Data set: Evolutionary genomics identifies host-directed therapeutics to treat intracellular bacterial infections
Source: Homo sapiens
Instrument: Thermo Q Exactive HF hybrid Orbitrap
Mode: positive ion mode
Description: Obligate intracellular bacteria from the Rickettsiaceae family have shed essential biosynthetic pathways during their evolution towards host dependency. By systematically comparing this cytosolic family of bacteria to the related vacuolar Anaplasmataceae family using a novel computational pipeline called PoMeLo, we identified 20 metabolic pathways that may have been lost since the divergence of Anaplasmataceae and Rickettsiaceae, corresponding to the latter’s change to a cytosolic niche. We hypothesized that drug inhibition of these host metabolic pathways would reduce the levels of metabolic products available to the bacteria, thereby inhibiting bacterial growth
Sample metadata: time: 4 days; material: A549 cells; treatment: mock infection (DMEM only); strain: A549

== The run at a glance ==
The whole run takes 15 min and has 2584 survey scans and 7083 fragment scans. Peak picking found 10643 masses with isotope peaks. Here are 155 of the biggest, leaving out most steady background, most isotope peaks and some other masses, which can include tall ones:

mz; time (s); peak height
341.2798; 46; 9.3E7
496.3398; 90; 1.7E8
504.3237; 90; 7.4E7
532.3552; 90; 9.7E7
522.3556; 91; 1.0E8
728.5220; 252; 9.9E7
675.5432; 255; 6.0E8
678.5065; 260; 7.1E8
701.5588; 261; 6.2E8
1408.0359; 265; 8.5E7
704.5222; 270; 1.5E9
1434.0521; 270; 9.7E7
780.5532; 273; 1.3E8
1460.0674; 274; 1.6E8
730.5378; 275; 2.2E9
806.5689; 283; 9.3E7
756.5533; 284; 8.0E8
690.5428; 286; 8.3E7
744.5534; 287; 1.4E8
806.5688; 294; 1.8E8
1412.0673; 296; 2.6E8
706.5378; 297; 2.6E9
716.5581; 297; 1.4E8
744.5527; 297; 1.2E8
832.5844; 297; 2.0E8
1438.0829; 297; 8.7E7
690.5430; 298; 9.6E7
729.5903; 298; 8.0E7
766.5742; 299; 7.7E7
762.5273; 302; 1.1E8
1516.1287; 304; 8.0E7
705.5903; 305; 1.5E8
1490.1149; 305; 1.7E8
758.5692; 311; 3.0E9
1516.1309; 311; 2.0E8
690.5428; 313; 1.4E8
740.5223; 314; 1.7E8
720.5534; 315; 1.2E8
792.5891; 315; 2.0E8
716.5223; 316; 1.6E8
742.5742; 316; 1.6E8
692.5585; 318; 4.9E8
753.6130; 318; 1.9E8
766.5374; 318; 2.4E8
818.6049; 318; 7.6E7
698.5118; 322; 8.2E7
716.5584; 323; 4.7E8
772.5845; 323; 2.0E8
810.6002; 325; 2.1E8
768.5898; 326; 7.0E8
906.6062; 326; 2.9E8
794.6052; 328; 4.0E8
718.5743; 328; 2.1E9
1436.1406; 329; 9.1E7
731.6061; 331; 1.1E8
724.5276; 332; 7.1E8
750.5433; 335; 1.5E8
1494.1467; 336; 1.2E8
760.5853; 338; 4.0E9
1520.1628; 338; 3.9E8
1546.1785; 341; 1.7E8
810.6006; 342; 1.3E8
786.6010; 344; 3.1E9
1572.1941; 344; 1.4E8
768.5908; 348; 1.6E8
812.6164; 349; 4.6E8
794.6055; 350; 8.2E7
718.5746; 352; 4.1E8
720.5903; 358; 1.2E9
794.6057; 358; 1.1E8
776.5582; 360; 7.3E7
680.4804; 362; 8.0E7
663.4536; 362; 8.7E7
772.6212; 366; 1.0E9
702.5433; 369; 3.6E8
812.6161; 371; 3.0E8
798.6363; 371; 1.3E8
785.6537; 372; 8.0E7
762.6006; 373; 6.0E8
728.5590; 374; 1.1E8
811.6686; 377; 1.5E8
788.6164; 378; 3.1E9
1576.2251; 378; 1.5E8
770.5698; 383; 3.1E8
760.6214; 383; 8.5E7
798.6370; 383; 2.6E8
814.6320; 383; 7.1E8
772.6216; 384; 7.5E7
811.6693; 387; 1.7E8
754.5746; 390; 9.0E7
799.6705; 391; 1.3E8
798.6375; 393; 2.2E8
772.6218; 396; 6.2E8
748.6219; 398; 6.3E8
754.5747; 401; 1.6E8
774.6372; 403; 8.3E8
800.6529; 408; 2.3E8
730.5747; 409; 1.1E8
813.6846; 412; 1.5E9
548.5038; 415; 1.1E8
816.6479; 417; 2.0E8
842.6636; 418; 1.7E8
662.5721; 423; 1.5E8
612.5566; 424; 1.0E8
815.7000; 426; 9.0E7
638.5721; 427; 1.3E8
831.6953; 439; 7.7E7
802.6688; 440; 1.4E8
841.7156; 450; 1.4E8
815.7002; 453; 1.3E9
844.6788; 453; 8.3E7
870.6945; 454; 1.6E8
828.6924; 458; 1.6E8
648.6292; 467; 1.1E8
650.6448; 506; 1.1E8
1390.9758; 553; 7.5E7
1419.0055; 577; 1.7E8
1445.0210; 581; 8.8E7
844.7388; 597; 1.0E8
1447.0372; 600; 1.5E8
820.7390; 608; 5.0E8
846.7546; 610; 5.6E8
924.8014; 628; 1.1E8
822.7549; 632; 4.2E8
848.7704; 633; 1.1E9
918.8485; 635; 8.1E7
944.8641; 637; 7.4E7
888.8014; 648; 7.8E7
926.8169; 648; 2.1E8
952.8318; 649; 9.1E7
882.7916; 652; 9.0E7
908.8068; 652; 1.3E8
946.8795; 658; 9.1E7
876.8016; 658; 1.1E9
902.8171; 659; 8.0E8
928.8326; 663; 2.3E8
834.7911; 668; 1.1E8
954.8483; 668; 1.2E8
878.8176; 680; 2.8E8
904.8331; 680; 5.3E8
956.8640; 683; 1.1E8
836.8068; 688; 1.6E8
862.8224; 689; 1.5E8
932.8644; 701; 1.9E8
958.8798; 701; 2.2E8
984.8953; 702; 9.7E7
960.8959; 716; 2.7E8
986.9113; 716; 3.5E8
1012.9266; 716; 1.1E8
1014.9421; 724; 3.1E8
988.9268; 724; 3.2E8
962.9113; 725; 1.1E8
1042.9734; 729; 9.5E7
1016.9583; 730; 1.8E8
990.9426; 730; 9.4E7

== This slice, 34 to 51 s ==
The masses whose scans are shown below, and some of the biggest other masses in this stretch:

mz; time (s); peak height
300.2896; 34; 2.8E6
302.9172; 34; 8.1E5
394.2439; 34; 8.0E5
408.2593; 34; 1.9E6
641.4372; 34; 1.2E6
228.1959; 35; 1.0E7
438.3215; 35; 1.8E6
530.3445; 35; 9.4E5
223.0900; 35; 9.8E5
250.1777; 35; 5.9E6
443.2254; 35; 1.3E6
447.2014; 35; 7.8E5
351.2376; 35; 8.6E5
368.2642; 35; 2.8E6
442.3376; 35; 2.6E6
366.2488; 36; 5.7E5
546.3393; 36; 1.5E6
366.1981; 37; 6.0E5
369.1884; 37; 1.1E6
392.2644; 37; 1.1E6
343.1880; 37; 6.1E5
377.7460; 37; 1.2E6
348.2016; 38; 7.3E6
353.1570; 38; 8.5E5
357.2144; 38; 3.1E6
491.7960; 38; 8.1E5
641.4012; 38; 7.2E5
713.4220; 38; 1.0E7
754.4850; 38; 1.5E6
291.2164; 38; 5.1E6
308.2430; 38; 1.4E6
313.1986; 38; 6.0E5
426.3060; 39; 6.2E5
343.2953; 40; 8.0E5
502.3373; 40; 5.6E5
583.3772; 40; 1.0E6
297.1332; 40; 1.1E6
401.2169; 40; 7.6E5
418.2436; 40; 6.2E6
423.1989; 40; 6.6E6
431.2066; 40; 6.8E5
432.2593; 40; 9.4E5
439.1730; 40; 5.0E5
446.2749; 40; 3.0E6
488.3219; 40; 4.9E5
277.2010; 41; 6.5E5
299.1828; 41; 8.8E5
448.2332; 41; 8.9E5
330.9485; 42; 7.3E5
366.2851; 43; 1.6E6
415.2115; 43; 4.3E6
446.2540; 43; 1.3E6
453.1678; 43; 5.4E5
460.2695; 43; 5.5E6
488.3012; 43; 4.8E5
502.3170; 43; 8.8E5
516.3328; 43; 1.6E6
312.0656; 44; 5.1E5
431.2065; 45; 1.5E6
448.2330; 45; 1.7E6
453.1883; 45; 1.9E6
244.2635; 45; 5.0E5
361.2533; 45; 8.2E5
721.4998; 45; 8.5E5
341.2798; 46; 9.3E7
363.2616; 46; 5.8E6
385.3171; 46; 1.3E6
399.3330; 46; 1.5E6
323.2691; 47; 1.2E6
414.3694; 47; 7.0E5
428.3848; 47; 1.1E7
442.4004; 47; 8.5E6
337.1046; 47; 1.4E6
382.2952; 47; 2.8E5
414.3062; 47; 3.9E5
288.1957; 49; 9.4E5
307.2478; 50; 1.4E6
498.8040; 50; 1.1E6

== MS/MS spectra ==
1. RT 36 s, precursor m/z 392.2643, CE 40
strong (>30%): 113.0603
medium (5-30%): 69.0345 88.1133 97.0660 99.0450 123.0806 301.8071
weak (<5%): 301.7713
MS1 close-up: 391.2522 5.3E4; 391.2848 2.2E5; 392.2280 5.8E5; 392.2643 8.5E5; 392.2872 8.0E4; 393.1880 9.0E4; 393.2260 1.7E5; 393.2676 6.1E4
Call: The ion is C19H38NO7+. (p = 0.95).
Structure candidates for C19H34O7 [M+NH4]+, most likely first: C=C(C)C(=O)OCCOCCOCCOCCOC(=O)CCCCCC: 7%; C#CCOCCOCCOCCOCCOCCCC(=O)OC(C)(C)C: 4%; something else: 89%
Annotated peaks: 123.0806 C8H11O+; 113.0603 C6H9O2+; 99.0450 C5H7O2+; 97.0660 C6H9O+; 69.0345 C4H5O+

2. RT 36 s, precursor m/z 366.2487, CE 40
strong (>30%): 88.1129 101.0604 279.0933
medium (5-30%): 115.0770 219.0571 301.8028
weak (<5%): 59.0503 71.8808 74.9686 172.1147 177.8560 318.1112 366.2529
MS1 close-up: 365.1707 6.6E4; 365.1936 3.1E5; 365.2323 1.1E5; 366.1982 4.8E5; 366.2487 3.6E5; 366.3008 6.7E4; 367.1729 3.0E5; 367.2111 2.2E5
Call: Tentative composition C17H36NO7+. This ion alone may not settle the call. (p = 0.72) The spectrum may be mixed.
Annotated peaks: 366.2529 precursor; 115.0770 C6H11O2+; 101.0604 C5H9O2+; 88.1129 C5H14N+; 59.0503 C3H7O+

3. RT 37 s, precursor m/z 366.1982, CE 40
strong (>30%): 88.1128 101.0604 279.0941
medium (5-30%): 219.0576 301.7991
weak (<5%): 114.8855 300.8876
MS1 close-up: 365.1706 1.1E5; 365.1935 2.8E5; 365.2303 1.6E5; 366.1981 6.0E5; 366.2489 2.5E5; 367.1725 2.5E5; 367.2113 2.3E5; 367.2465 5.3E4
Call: Low-mass fragments fit 101.0604 C5H9O2+, 88.1128 C5H14N+. No confident formula. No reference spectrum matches.

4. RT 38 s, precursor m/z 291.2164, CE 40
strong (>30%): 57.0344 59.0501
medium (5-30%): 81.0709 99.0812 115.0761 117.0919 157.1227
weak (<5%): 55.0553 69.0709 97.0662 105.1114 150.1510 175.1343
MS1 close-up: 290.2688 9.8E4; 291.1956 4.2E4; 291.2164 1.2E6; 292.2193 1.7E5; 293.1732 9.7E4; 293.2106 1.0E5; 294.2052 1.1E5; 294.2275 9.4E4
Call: Tentatively C=CCOCC(C)OCC(C)OCC(C)OCC(C)O or a related isomer (C15H30O5, [M+H]+). (p = 0.51).
Structure candidates for C15H30O5 [M+H]+, most likely first: C=CCOCC(C)OCC(C)OCC(C)OCC(C)O: 40%; 2-[2-[2-(2-prop-2-enoxypropoxy)propoxy]propoxy]propan-1-ol, C=CCOC(C)COC(C)COC(C)COC(C)CO: 18%; something else: 42%
Annotated peaks: 157.1227 C9H17O2+; 117.0919 C6H13O2+; 115.0761 C6H11O2+; 99.0812 C6H11O+; 81.0709 C6H9+; 59.0501 C3H7O+; 57.0344 C3H5O+

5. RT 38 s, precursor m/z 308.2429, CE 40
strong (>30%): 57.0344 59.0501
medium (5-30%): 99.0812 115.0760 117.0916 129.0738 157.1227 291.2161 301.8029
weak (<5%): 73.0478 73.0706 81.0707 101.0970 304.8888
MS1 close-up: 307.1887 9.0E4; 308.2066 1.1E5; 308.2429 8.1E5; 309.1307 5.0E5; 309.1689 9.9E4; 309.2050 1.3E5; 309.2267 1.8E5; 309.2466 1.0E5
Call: Appears at about the same time as scan 4, and the two masses fit one molecule, C15H30O5, as [M+H]+ there and [M+NH4]+ here. So this ion is probably C15H34NO5+.
Structure candidates for C15H30O5 [M+NH4]+, most likely first: C=CCOCC(C)OCC(C)OCC(C)OCC(C)O: 44%; 2-[2-[2-(2-prop-2-enoxypropoxy)propoxy]propoxy]propan-1-ol, C=CCOC(C)COC(C)COC(C)COC(C)CO: 9%; CC1COC(C)COC(C)COC(C)COC(C)CO1 (in silico): 3%; something else: 44%
Annotated peaks: 157.1227 C9H17O2+; 117.0916 C6H13O2+; 115.0760 C6H11O2+; 99.0812 C6H11O+; 81.0707 C6H9+; 59.0501 C3H7O+; 57.0344 C3H5O+

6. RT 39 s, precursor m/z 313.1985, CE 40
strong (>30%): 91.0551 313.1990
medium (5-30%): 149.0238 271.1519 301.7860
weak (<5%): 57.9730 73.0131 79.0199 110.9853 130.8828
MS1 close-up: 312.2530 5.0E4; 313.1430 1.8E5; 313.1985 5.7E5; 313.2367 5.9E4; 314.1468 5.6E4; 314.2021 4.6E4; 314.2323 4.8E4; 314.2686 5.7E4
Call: Comes out with scan 4, and the two masses fit one molecule, C15H30O5, as [M+H]+ there and [M+Na]+ here. So this ion is probably C15H30NaO5+.
Annotated peaks: 313.1990 precursor; 91.0551 C7H7+

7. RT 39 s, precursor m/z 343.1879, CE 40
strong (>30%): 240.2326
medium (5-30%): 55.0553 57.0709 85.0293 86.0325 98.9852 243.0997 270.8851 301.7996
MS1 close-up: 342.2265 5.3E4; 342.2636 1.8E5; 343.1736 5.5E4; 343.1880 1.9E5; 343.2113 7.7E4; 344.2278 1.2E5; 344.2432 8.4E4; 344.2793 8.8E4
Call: Tentative composition C14H32O7P+. Some main peaks are unassigned, so the spectrum may be mixed. The spectrum may be mixed.

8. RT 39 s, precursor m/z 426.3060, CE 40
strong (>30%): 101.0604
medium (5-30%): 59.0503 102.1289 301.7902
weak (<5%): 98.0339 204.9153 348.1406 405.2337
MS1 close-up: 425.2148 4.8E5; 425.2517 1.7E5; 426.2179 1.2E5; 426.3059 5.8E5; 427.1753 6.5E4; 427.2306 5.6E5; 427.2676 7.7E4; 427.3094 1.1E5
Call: C20H44NO8+; most likely C20H40O8 as [M+NH4]+. No structure assigned. (p = 0.89). Likely class: Carboxylic acids and derivatives.
Structure candidates for C20H40O8 [M+NH4]+, most likely first: CC(=O)OCC(C)OCC(C)OCC(C)OCC(C)OCC(C)OCC(C)O (in silico): 11%; CC(=O)OC(C)COC(C)COC(C)COC(C)COC(C)COC(C)CO (in silico): 3%; something else: 86%
Annotated peaks: 101.0604 C5H9O2+; 59.0503 C3H7O+

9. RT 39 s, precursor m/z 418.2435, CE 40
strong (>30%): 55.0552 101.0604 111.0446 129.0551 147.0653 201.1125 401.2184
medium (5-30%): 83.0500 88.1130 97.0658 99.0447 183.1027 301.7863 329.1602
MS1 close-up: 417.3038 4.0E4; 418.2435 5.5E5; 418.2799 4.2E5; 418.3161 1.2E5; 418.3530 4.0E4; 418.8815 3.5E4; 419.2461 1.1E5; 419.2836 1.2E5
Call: The ion is C20H36NO8+. (p = 1.00).
Annotated peaks: 401.2184 C20H33O8+ (loss of NH3); 201.1125 C10H17O4+; 183.1027 C10H15O3+; 147.0653 C6H11O4+; 129.0551 C6H9O3+; 111.0446 C6H7O2+; 101.0604 C5H9O2+; 99.0447 C5H7O2+; 97.0658 C6H9O+; 83.0500 C5H7O+; 55.0552 C4H7+

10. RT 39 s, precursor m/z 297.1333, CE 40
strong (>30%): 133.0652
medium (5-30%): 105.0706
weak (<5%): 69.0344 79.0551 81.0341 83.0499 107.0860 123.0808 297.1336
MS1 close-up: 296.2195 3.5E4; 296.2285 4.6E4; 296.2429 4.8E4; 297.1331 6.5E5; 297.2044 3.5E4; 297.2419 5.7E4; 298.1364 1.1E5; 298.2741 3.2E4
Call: The ion is C15H21O6+. (p = 0.96).
Annotated peaks: 297.1336 precursor; 133.0652 C9H9O+; 105.0706 C8H9+; 69.0344 C4H5O+

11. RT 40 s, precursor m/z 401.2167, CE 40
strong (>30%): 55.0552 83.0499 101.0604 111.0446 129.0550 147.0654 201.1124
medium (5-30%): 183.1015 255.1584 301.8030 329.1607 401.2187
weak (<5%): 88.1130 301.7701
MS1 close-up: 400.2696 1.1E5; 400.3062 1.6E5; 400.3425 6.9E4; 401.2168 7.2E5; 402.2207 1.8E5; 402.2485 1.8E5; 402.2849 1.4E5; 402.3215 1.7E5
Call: Elutes with scan 9, and the two masses fit one molecule, C20H32O8, as [M+NH4]+ there and [M+H]+ here. The ion is then C20H33O8+.
Annotated peaks: 401.2187 precursor; 329.1607 C16H25O7+ (loss of C4H8O); 201.1124 C10H17O4+; 147.0654 C6H11O4+; 129.0550 C6H9O3+; 111.0446 C6H7O2+; 101.0604 C5H9O2+; 83.0499 C5H7O+; 55.0552 C4H7+

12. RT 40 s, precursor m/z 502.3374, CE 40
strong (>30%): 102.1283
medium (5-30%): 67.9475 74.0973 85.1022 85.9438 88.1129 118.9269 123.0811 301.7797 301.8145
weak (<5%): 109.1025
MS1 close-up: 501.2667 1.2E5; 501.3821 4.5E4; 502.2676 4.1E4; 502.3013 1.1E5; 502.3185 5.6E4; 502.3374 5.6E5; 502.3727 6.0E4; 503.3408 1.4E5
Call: Formula candidates: C26H48NO8+ 0.87. Under C26H48NO8+: assigned product ions: 123.0811 C8H11O+, 109.1025 C8H13+, 102.1283 C6H16N+, 88.1129 C5H14N+, 85.1022 C6H13+, 74.0973 C4H12N+. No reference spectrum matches.

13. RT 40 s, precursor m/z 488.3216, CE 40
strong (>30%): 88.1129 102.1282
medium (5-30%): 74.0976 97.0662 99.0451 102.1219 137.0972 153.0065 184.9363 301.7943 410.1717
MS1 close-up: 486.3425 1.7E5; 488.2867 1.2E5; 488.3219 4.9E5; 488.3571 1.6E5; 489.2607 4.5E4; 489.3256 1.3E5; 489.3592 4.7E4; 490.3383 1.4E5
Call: Formula candidates: C25H46NO8+ 0.75. Under C25H46NO8+: fragments: 137.0972 C9H13O+, 99.0451 C5H7O2+, 97.0662 C6H9O+. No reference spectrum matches.

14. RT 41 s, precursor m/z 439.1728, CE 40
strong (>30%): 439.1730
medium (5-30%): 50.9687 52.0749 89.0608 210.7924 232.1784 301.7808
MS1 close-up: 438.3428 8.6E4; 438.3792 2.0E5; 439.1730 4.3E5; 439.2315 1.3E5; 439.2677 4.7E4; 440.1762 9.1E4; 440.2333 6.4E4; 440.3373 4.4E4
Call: Comes out with scan 9, and the two masses fit one molecule, C20H32O8, as [M+NH4]+ there and [M+K]+ here. So this ion is probably C20H32KO8+.

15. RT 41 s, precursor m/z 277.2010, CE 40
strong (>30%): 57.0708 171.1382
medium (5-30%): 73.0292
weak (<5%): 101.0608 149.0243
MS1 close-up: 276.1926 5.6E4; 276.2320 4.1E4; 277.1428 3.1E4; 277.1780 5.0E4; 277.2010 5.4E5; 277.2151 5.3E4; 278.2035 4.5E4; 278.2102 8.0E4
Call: C14H29O5+; most likely C14H28O5 as [M+H]+. No structure assigned. (p = 0.97).
Annotated peaks: 171.1382 C10H19O2+; 73.0292 C3H5O2+; 57.0708 C4H9+

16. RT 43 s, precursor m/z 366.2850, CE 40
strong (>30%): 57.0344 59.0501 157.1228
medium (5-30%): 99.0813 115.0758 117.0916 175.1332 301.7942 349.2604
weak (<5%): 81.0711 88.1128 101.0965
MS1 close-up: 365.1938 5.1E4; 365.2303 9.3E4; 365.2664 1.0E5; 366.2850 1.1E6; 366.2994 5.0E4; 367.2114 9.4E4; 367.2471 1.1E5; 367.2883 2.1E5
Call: C18H40NO6+; most likely C18H36O6 as [M+NH4]+. No structure assigned. (p = 0.99).
Structure candidates for C18H36O6 [M+NH4]+, most likely first: C=CCOCC(C)OCC(C)OCC(C)OCC(C)OCC(C)O: 38%; C=CCOC(C)COC(C)COC(C)COC(C)COC(C)CO: 17%; CC1COC(C)COC(C)COC(C)COC(C)COC(C)CO1: 16%; something else: 29%
Annotated peaks: 349.2604 C18H37O6+ (loss of NH3); 175.1332 C9H19O3+; 157.1228 C9H17O2+; 117.0916 C6H13O2+; 115.0758 C6H11O2+; 101.0965 C6H13O+; 99.0813 C6H11O+; 81.0711 C6H9+; 59.0501 C3H7O+; 57.0344 C3H5O+

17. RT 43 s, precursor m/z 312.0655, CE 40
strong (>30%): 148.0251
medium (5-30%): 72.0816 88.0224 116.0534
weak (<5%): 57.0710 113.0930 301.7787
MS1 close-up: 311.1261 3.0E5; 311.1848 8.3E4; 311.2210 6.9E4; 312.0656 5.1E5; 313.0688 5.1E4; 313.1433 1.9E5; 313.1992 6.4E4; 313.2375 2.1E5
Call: Low-mass fragments fit 72.0816 C4H10N+. Formula candidates: C12H14N3O5S+ 0.18. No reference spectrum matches.

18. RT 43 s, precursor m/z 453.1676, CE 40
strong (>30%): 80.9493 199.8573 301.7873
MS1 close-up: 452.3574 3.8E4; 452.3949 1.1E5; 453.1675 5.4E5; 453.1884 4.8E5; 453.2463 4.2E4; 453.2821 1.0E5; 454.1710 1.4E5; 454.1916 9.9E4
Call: Tentative composition C24H30KO6+. This ion alone may not settle the call. The spectrum may be mixed.

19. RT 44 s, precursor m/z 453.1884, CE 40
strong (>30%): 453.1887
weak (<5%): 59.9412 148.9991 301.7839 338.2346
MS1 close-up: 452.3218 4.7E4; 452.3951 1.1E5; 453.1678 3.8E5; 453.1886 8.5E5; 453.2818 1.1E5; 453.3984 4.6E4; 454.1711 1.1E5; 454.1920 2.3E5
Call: The ion is C24H30NaO7+. This ion alone may not settle the call.

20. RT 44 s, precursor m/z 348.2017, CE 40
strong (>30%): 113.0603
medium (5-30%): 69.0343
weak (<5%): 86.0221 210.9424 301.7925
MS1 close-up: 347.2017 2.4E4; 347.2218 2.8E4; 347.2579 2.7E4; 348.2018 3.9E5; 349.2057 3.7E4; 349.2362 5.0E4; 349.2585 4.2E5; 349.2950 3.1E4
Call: Tentatively Tetraethylene glycol dimethacrylate, C=C(C)C(=O)OCCOCCOCCOCCOC(=O)C(=C)C or a related isomer (C16H26O7, [M+NH4]+). (p = 0.52).
Structure candidates for C16H26O7 [M+NH4]+, most likely first: Tetraethylene glycol dimethacrylate, C=C(C)C(=O)OCCOCCOCCOCCOC(=O)C(=C)C: 33%; something else: 67%
Annotated peaks: 113.0603 C6H9O2+; 69.0343 C4H5O+

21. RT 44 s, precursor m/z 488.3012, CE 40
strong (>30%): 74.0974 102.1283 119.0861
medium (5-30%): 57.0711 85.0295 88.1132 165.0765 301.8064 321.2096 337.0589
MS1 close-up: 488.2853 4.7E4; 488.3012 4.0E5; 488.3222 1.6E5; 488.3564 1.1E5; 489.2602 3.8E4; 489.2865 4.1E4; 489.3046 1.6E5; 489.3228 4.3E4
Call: Low-mass fragments fit 119.0861 C9H11+, 102.1283 C6H16N+, 74.0974 C4H12N+. Formula candidates: C28H42NO6+ 0.43. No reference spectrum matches.

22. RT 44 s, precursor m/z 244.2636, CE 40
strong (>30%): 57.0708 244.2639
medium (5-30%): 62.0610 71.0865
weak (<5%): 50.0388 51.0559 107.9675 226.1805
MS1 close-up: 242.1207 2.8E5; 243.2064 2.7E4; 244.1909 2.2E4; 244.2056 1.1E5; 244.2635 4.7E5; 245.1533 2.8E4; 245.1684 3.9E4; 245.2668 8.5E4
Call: C15H34NO+; most likely C15H33NO as [M+H]+. No structure assigned. (p = 0.95).
Structure candidates for C15H33NO [M+H]+, most likely first: 2-(tridecan-2-ylamino)ethanol, CCCCCCCCCCCC(C)NCCO: 15%; something else: 85%
Annotated peaks: 244.2639 precursor; 71.0865 C5H11+; 62.0610 C2H8NO+; 57.0708 C4H9+

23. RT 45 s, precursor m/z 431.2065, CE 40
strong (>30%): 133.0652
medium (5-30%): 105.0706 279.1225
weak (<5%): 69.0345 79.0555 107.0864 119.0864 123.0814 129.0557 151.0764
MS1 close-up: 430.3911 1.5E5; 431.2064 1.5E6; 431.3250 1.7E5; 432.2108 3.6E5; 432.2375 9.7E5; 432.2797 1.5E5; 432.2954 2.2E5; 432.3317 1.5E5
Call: Elutes with scan 19, and together they fit one molecule, C24H30O7, as [M+Na]+ there and [M+H]+ here. So this ion is probably C24H31O7+.
Annotated peaks: 133.0652 C9H9O+; 105.0706 C8H9+

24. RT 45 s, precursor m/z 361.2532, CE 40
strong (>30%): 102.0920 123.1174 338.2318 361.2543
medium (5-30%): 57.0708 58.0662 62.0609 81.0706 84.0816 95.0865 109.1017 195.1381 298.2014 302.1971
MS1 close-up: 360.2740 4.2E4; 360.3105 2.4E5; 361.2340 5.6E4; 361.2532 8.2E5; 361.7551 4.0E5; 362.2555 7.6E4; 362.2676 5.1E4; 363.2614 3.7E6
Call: Low-mass fragments fit 123.1174 C9H15+, 109.1017 C8H13+, 102.0920 C5H12NO+, 95.0865 C7H11+, 84.0816 C5H10N+, 81.0706 C6H9+. Commonly read as 84.0816 (lysine or pipecolate immonium), though other structures fit. No confident formula. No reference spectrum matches.

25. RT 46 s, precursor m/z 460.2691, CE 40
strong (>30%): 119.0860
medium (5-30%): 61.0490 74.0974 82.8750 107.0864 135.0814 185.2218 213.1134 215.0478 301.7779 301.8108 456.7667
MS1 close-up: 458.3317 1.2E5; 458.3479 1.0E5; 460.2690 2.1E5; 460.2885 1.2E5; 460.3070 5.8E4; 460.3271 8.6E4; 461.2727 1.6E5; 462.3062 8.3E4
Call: Low-mass fragments fit 135.0814 C9H11O+, 119.0860 C9H11+, 107.0864 C8H11+, 74.0974 C4H12N+. No confident formula. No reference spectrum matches. The spectrum may be mixed.

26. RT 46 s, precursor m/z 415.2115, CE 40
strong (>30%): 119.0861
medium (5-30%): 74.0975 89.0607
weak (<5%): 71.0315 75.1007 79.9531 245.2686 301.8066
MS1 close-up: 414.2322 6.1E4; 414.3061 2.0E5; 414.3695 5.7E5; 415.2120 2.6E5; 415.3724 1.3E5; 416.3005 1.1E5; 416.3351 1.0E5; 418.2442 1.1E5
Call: Tentative composition C24H31O6+. (p = 0.86).
Structure candidates, most likely first: Schizandrin, COc1cc2c(c(OC)c1OC)-c1c(cc(OC)c(OC)c1OC)CC(C)(O)C(C)C2 as [M+H-H2O]+: 43%; Dimethyldibenzylidene sorbitol, Cc1ccc(C2OC3COC(c4ccc(C)c(C)c4)OC3C(C(O)CO)O2)cc1C as [M+H]+: 6%; something else: 51%
Annotated peaks: 119.0861 C9H11+

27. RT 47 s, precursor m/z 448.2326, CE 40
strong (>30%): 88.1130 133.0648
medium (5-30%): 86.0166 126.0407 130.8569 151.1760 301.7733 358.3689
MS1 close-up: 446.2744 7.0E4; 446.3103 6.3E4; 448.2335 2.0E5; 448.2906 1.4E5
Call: Elutes with scan 23, and the two masses fit one molecule, C24H30O7, as [M+H]+ there and [M+NH4]+ here. The ion is then C24H34NO7+.
Annotated peaks: 133.0648 C9H9O+

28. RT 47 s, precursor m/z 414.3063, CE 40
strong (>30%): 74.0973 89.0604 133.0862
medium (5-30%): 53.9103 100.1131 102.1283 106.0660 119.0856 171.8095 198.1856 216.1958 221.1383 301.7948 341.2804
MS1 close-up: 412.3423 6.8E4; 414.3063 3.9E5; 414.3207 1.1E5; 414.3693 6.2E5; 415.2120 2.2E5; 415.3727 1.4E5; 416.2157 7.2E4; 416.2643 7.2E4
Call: Low-mass fragments fit 106.0660 C7H8N+, 102.1283 C6H16N+, 100.1131 C6H14N+, 89.0604 C4H9O2+, 74.0973 C4H12N+. Commonly read as 89.0604 (polyethylene glycol unit), though other structures fit. No confident formula. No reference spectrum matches. The spectrum may be mixed.

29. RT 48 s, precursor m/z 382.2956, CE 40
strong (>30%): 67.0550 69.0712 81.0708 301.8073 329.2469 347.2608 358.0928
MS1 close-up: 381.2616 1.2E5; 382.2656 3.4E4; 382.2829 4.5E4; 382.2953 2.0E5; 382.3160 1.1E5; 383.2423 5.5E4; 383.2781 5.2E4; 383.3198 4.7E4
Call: The ion is C22H40NO4+. (p = 0.93).
Annotated peaks: 347.2608 C22H35O3+ (loss of H2O + NH3); 81.0708 C6H9+; 69.0712 C5H9+; 67.0550 C5H7+

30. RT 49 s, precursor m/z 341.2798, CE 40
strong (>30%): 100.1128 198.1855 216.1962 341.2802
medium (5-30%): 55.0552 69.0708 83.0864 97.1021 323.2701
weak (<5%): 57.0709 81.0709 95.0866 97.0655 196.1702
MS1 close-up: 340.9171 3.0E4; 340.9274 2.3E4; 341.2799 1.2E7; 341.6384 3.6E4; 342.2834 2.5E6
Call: The ion is C19H37N2O3+. (p = 1.00).
Annotated peaks: 341.2802 precursor; 216.1962 C12H26NO2+; 198.1855 C12H24NO+; 100.1128 C6H14N+; 97.1021 C7H13+; 83.0864 C6H11+; 81.0709 C6H9+; 69.0708 C5H9+; 55.0552 C4H7+

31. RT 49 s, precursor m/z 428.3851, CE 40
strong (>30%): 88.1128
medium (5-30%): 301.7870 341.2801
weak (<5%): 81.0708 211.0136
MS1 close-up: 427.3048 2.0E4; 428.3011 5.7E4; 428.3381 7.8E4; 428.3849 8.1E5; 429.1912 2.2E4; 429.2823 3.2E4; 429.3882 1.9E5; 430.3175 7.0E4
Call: Low-mass fragments fit 88.1128 C5H14N+. Formula candidates: C24H50N3O3+ 0.49. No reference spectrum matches.

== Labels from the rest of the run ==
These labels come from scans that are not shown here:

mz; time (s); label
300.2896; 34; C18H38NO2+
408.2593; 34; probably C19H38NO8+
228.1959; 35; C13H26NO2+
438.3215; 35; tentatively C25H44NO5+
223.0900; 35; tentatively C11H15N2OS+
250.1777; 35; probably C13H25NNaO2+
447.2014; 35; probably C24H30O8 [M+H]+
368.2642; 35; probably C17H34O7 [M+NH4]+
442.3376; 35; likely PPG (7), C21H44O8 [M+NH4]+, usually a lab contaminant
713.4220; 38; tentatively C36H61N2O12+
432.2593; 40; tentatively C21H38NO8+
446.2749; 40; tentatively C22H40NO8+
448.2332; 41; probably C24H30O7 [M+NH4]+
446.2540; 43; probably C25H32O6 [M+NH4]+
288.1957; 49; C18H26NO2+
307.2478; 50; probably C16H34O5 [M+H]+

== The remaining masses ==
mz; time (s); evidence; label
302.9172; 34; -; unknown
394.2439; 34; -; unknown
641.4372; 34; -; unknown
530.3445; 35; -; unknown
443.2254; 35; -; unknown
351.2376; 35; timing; probably [M+H]+ of the molecule that gives 368.2642 (C17H34O7)
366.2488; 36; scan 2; tentatively C17H36NO7+ (the spectrum may be mixed)
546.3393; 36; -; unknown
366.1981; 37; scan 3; unknown
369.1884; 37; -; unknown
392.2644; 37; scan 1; C19H38NO7+
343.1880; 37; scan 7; tentatively C14H32O7P+ (the spectrum may be mixed)
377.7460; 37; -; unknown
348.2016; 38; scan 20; tentatively Tetraethylene glycol dimethacrylate or an isomer, C16H26O7 [M+NH4]+, usually a lab contaminant
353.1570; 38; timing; probably [M+Na]+ of the molecule that gives 348.2016 (tentatively Tetraethylene glycol dimethacrylate or an isomer), usually a lab contaminant
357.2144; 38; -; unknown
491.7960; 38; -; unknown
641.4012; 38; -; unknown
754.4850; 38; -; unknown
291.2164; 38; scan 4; tentatively C=CCOCC(C)OCC(C)OCC(C)OCC(C)O or an isomer, C15H30O5 [M+H]+, usually a lab contaminant
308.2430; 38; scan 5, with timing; probably [M+NH4]+ of the molecule that gives 291.2164 (tentatively C=CCOCC(C)OCC(C)OCC(C)OCC(C)O or an isomer), usually a lab contaminant
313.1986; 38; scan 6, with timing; probably [M+Na]+ of the molecule that gives 291.2164 (tentatively C=CCOCC(C)OCC(C)OCC(C)OCC(C)O or an isomer), usually a lab contaminant
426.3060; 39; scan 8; probably C20H40O8 [M+NH4]+
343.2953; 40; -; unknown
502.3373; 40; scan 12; unknown
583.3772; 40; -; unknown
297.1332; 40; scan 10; C15H21O6+
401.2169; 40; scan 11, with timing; probably [M+H]+ of the molecule that gives 418.2436 (C20H32O8)
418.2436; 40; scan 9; C20H36NO8+, which with 401.2169, 423.1989 and 439.1730 fits [M+NH4]+ of C20H32O8
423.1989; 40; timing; probably [M+Na]+ of the molecule that gives 418.2436 (C20H32O8)
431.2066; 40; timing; probably [M+H]+ of the molecule that gives 448.2332 (C24H30O7)
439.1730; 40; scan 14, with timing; probably [M+K]+ of the molecule that gives 418.2436 (C20H32O8)
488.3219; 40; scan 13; unknown
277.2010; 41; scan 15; probably C14H28O5 [M+H]+
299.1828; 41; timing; probably [M+Na]+ of the molecule that gives 277.2010 (C14H28O5)
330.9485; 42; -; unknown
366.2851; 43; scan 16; probably C18H36O6 [M+NH4]+
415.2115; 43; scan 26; tentatively C24H31O6+
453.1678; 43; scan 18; tentatively C24H30KO6+ (the spectrum may be mixed)
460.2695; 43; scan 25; unknown
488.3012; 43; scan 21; unknown
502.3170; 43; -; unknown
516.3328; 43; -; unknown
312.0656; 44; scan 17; unknown
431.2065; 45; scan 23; probably C24H30O7 [M+H]+
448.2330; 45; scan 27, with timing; probably [M+NH4]+ of the molecule that gives 431.2065 (C24H30O7)
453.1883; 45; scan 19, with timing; probably [M+Na]+ of the molecule that gives 431.2065 (C24H30O7)
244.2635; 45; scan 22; probably C15H33NO [M+H]+
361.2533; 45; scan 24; unknown
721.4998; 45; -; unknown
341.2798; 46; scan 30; C19H37N2O3+, which with 363.2616 and 323.2691 fits [M+H]+ of C19H36N2O3
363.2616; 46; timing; probably [M+Na]+ of the molecule that gives 341.2798 (C19H36N2O3)
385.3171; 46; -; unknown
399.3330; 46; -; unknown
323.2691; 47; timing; probably [M+H-H2O]+ of the molecule that gives 341.2798 (C19H36N2O3)
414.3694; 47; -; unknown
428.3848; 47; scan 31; unknown
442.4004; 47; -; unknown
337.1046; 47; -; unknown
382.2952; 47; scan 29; C22H40NO4+
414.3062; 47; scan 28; unknown
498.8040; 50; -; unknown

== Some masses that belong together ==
- At 35 s, 2 masses probably come from one molecule, C17H34O7: 368.2642 [M+NH4]+ and 351.2376 [M+H]+.
- At 38 s, 2 masses probably come from one molecule, tentatively Tetraethylene glycol dimethacrylate or an isomer (C16H26O7), usually a lab contaminant: 348.2016 [M+NH4]+ and 353.1570 [M+Na]+.
- At 38 s, 3 masses probably come from one molecule, tentatively C=CCOCC(C)OCC(C)OCC(C)OCC(C)O or an isomer (C15H30O5), usually a lab contaminant: 291.2164 [M+H]+, 313.1986 [M+Na]+ and 308.2430 [M+NH4]+.
- At 40 s, 4 masses probably come from one molecule, C20H32O8: 418.2436 [M+NH4]+, 401.2169 [M+H]+, 423.1989 [M+Na]+ and 439.1730 [M+K]+.
- At 41 s, 2 masses probably come from one molecule, C14H28O5: 277.2010 [M+H]+ and 299.1828 [M+Na]+.
- At 41 s, 2 masses probably come from one molecule, C24H30O7: 448.2332 [M+NH4]+ and 431.2066 [M+H]+.
- At 45 s, 3 masses probably come from one molecule, C24H30O7: 431.2065 [M+H]+, 453.1883 [M+Na]+ and 448.2330 [M+NH4]+.
- At 46 s, 3 masses probably come from one molecule, C19H36N2O3: 341.2798 [M+H]+, 363.2616 [M+Na]+ and 323.2691 [M+H-H2O]+.